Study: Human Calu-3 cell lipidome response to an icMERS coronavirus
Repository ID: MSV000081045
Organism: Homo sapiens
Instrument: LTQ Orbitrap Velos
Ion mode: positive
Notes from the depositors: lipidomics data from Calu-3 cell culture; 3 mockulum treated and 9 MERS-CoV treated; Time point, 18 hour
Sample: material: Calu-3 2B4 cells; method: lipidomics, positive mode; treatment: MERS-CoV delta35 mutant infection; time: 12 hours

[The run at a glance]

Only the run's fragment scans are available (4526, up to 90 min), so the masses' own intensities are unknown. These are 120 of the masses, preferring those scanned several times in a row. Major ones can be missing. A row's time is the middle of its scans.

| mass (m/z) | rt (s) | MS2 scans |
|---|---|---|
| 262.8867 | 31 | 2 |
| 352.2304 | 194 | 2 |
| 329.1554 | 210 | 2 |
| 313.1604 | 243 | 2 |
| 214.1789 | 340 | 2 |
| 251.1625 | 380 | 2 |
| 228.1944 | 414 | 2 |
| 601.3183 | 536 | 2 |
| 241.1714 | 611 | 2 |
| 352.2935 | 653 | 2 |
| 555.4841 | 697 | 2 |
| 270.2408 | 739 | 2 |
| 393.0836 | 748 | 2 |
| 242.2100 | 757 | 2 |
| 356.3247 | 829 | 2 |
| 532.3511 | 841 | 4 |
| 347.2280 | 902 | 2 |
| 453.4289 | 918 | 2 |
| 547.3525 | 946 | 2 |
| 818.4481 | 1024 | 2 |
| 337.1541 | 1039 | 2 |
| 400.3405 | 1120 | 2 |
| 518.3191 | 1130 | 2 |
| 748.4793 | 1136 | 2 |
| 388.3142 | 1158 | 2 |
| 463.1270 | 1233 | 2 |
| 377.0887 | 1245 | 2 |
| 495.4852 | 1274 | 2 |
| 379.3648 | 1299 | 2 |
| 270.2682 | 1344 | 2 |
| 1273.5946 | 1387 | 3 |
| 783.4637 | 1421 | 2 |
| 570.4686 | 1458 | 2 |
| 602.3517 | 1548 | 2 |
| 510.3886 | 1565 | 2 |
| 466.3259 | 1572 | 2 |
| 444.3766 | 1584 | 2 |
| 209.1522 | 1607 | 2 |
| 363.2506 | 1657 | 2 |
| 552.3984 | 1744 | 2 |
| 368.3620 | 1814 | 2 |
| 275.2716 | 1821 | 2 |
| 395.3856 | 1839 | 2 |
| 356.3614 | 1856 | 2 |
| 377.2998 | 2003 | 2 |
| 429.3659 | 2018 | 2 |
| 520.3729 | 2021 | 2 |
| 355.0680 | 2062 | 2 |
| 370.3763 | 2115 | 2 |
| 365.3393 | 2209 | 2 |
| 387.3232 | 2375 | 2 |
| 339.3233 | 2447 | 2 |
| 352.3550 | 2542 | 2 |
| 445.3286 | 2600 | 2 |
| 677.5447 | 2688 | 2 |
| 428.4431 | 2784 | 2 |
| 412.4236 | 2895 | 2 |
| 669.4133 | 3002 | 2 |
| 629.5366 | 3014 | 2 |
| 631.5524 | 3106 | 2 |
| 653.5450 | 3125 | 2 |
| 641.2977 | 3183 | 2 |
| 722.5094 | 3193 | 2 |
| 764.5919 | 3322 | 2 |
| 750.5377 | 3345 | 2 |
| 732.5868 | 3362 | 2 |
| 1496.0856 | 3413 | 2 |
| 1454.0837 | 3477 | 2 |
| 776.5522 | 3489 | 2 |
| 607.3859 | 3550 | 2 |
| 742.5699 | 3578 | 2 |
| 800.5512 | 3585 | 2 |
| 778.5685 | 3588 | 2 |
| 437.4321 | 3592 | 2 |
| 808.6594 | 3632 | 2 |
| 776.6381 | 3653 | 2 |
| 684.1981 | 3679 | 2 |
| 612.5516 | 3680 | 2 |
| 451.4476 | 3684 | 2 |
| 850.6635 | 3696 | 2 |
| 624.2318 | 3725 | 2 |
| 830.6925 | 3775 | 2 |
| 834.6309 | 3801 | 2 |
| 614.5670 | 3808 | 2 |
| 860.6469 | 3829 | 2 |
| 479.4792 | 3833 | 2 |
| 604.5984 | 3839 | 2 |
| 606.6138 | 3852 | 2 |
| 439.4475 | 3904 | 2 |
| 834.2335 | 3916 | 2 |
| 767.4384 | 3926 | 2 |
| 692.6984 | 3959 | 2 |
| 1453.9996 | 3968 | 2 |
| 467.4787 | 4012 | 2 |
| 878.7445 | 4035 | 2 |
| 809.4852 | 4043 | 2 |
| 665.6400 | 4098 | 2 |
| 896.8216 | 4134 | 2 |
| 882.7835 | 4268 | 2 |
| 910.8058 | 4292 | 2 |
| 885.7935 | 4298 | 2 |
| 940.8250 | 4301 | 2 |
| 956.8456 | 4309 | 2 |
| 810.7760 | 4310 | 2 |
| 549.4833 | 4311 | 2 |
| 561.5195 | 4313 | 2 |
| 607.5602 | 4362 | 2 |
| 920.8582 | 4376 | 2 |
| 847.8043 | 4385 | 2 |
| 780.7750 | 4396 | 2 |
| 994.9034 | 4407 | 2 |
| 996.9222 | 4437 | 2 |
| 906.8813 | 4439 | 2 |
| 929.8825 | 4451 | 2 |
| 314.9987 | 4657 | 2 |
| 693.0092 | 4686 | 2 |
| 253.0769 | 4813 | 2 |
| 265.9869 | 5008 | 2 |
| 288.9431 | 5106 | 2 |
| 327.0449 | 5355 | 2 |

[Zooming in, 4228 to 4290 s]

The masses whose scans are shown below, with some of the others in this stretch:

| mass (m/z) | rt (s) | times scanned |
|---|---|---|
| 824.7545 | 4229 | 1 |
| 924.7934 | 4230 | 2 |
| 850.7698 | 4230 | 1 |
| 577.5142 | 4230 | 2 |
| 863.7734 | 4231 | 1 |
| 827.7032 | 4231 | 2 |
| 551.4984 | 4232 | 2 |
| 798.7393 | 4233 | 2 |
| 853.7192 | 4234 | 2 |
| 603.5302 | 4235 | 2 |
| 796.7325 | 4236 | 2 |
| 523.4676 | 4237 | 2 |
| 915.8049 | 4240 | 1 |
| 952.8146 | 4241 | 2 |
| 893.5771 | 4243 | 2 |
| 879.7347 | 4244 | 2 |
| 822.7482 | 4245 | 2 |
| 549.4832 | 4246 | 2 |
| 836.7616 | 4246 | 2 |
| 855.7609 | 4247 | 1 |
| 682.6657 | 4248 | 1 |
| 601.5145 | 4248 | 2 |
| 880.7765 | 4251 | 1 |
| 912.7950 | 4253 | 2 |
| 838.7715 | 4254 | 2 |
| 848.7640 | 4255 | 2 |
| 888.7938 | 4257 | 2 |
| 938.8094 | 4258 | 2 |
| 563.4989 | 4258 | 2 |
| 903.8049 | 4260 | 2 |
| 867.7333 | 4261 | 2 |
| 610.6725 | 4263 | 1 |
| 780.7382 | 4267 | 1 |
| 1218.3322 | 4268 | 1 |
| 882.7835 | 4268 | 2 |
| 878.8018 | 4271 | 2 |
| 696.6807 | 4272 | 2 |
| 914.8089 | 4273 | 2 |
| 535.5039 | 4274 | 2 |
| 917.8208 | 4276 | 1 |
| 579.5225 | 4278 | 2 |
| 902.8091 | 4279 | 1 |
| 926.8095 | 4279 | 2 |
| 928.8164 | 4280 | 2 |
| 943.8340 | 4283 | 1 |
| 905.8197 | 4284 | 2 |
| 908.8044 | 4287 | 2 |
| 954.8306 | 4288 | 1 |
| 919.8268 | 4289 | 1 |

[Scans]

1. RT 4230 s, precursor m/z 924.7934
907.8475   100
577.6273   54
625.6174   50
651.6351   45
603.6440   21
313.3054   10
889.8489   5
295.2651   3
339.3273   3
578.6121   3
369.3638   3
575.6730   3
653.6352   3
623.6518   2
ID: Ion formula probably C59H106NO6+.

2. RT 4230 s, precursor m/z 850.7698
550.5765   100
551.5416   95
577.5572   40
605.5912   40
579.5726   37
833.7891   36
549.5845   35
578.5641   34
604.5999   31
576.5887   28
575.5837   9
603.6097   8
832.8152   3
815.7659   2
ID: Ion formula probably C53H102NO6+. The selected precursor is its M+2 isotope peak.

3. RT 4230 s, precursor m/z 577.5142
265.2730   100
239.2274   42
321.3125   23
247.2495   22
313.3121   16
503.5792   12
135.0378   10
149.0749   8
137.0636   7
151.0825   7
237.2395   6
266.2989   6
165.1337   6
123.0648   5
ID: Composition C37H69O4+; not identified further. This scan alone may not settle the call.

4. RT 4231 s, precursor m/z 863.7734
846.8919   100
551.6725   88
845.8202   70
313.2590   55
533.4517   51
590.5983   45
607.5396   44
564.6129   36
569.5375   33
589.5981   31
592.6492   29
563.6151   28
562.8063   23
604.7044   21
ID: Ion formula probably C53H103N2O6+. This ion alone may not settle the call.

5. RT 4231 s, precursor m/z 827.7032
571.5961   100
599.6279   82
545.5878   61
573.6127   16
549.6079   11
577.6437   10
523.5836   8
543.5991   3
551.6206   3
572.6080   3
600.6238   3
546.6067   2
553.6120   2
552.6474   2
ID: Composition C51H96NaO6+; not identified further. This scan alone may not settle the call.

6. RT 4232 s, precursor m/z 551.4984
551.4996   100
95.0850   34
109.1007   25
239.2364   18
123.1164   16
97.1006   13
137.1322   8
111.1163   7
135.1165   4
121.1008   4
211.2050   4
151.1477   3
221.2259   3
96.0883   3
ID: Formula candidates: C35H67O4+, score 0.69. Assuming C35H67O4+: assigned product ions: 239.2364 C16H31O+, 221.2259 C16H29+, 211.2050 C14H27O+, 151.1477 C11H19+, 137.1322 C10H17+, 135.1165 C10H15+, 123.1164 C9H15+, 121.1008 C9H13+, 111.1163 C8H15+, 109.1007 C8H13+, 97.1006 C7H13+, 95.0850 C7H11+. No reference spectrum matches. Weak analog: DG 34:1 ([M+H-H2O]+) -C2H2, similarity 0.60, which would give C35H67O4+.

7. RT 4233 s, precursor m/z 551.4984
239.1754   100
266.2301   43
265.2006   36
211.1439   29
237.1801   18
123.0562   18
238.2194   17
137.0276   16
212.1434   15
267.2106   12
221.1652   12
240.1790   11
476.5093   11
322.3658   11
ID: Ion formula probably C35H67O4+. This scan alone may not settle the call.

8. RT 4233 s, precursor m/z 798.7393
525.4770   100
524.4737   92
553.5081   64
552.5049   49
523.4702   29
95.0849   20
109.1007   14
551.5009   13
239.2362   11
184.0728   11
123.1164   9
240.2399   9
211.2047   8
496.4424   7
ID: Ion formula probably C49H98NO6+. The selected precursor is its M+2 isotope peak.

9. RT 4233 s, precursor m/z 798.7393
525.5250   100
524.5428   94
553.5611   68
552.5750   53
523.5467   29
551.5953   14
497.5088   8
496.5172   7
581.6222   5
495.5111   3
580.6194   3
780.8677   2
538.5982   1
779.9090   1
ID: Ion formula probably C49H98NO6+. The selected precursor is its M+2 isotope peak.

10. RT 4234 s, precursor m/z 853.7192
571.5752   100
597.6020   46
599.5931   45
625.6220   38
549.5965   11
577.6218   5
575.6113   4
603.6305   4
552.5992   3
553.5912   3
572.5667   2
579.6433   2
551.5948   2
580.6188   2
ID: Ion formula probably C53H98NaO6+.
Peak assignments:
- 549.5965: C38H77O+
- 571.5752: C38H76NaO+
- 575.6113: C40H79O+
- 599.5931: C38H79O4+
- 625.6220: C42H82NaO+

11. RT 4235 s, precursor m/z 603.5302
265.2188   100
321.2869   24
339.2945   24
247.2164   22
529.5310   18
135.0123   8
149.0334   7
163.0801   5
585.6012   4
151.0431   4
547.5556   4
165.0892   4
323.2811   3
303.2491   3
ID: Ion formula probably C39H71O4+.

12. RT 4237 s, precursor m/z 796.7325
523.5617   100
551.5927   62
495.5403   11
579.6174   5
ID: Ion formula probably C49H98NO6+.

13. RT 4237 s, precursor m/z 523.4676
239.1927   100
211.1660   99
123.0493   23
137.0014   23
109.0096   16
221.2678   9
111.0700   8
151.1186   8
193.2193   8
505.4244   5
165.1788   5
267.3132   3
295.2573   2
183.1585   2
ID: Composition C33H63O4+; not identified further. This scan alone may not settle the call.

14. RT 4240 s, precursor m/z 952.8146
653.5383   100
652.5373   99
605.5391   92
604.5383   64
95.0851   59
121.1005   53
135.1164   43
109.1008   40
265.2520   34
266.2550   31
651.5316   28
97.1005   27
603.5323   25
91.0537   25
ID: Ion formula probably C61H108NO6+. Likely class: Glycerolipids. The selected precursor is its M+2 isotope peak.

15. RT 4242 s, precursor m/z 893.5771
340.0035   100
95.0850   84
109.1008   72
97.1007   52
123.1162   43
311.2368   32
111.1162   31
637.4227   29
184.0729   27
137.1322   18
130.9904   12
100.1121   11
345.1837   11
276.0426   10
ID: Fragments with one fitting formula: 137.1322 C10H17+, 123.1162 C9H15+, 111.1162 C8H15+, 109.1008 C8H13+, 100.1121 C6H14N+, 97.1007 C7H13+, 95.0850 C7H11+. No confident formula. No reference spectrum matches.

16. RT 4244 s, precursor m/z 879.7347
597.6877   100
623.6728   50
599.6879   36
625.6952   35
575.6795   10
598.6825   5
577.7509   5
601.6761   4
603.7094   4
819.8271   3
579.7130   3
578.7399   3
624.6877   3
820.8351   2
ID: Composition C55H100NaO6+; not identified further. This scan alone may not settle the call.

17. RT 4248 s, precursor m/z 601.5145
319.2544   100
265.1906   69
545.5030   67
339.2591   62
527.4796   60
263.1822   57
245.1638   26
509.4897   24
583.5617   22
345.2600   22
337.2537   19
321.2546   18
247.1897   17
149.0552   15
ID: Ion formula probably C39H69O4+. This scan alone may not settle the call. Much of the strong signal is not assigned to this ion.

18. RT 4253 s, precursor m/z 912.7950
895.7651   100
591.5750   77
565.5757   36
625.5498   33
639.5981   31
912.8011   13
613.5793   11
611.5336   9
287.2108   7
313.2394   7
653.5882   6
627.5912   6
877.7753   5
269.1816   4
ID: Ion formula probably C58H106NO6+.

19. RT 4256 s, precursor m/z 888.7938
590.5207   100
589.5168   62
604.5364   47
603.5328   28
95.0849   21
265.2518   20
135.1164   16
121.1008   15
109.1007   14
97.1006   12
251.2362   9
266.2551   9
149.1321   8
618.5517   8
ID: [M+NH4]+ of TG 53:3, C56H102O6 (rule-based lipid annotation). Only the total of carbons and double bonds is known.
Peak assignments:
- 95.0849: C7H11+
- 97.1006: C7H13+
- 109.1007: C8H13+
- 121.1008: C9H13+
- 135.1164: C10H15+
- 149.1321: C11H17+
- 251.2362: C17H31O+
- 265.2518: C18H33O+
- 589.5168: C38H69O4+
- 603.5328: C39H71O4+

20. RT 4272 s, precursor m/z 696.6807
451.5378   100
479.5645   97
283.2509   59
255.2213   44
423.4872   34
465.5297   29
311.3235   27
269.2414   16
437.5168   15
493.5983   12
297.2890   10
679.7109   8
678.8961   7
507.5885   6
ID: Ion formula probably C44H90NO4+. This scan alone may not settle the call.

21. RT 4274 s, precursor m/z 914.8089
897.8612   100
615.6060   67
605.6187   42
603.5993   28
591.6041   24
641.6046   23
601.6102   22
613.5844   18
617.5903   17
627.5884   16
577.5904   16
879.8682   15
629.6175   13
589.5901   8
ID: Ion formula probably C58H108NO6+.

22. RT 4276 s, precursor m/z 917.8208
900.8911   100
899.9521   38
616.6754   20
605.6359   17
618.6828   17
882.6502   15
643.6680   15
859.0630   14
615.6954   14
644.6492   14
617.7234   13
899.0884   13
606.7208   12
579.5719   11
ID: Ion formula probably C57H109N2O6+. This scan alone may not settle the call.

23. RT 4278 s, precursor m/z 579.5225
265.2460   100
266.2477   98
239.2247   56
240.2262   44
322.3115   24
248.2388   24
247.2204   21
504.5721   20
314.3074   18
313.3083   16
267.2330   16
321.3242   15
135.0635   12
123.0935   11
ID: No confident formula. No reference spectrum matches.

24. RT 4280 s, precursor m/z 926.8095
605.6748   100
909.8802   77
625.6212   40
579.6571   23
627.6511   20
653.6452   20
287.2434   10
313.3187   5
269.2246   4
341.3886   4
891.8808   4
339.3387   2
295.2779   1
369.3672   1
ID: Ion formula probably C59H108NO6+. This scan alone may not settle the call.

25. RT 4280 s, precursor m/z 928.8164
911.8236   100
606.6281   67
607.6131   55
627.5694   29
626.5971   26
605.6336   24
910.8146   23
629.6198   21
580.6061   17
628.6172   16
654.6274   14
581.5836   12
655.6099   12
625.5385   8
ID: Ion formula probably C59H108NO6+. The selected precursor is its M+2 isotope peak.

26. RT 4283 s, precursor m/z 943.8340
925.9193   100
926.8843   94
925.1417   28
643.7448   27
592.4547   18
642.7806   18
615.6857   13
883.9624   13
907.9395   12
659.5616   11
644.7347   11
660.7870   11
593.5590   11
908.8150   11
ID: Ion formula probably C59H111N2O6+. This ion alone may not settle the call.

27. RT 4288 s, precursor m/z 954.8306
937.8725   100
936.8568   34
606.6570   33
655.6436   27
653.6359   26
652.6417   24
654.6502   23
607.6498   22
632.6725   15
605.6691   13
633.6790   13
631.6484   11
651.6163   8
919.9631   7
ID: Composition C61H110NO6+; not identified further. The selected precursor is its M+2 isotope peak.

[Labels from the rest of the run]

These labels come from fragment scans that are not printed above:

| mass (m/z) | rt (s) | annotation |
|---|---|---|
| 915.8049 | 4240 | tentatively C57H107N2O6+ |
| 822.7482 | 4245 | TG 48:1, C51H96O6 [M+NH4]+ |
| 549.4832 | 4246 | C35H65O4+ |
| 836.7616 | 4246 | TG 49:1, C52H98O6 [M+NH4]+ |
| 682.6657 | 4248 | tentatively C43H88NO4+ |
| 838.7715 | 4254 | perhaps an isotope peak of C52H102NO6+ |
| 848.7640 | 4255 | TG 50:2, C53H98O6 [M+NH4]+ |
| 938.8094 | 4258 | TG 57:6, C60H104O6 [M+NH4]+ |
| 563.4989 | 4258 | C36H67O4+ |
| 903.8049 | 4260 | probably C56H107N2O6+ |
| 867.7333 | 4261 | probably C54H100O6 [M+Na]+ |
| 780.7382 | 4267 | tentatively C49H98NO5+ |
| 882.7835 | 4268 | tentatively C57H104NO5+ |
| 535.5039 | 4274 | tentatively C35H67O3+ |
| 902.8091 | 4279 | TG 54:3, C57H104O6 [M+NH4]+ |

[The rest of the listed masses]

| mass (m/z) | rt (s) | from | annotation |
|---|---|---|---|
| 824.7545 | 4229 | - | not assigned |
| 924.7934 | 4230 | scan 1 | tentatively C59H106NO6+ |
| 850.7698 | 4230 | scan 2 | perhaps an isotope peak of C53H102NO6+ |
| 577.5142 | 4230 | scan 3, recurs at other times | probably C37H69O4+ (perhaps background, or a peak's tail) |
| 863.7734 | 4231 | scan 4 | tentatively C53H103N2O6+ |
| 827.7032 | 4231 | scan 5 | probably C51H96NaO6+ |
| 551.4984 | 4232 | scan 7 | tentatively C35H67O4+ |
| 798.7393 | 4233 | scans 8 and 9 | perhaps an isotope peak of C49H98NO6+ |
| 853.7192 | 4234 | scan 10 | tentatively C53H98NaO6+ |
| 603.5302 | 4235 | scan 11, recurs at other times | tentatively C39H71O4+ (perhaps background, or a peak's tail) |
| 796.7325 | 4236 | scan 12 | tentatively C49H98NO6+ |
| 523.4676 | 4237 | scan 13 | probably C33H63O4+ |
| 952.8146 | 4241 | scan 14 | perhaps an isotope peak of C61H108NO6+ |
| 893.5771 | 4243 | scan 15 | not assigned |
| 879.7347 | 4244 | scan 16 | probably C55H100NaO6+ |
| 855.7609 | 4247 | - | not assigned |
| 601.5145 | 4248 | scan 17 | tentatively C39H69O4+ (the spectrum may be mixed) |
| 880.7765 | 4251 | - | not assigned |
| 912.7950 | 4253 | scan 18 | tentatively C58H106NO6+ |
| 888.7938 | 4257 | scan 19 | TG 53:3, C56H102O6 [M+NH4]+ |
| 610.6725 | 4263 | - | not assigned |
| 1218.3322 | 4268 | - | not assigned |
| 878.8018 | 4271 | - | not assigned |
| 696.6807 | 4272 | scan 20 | tentatively C44H90NO4+ |
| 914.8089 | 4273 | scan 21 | tentatively C58H108NO6+ |
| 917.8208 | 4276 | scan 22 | tentatively C57H109N2O6+ |
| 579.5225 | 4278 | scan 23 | not assigned |
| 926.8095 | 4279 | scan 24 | tentatively C59H108NO6+ |
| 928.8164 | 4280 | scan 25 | perhaps an isotope peak of C59H108NO6+ |
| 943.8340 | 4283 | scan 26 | tentatively C59H111N2O6+ |
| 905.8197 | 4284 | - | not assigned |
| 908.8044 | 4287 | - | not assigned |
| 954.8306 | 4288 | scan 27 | perhaps an isotope peak of C61H110NO6+ |
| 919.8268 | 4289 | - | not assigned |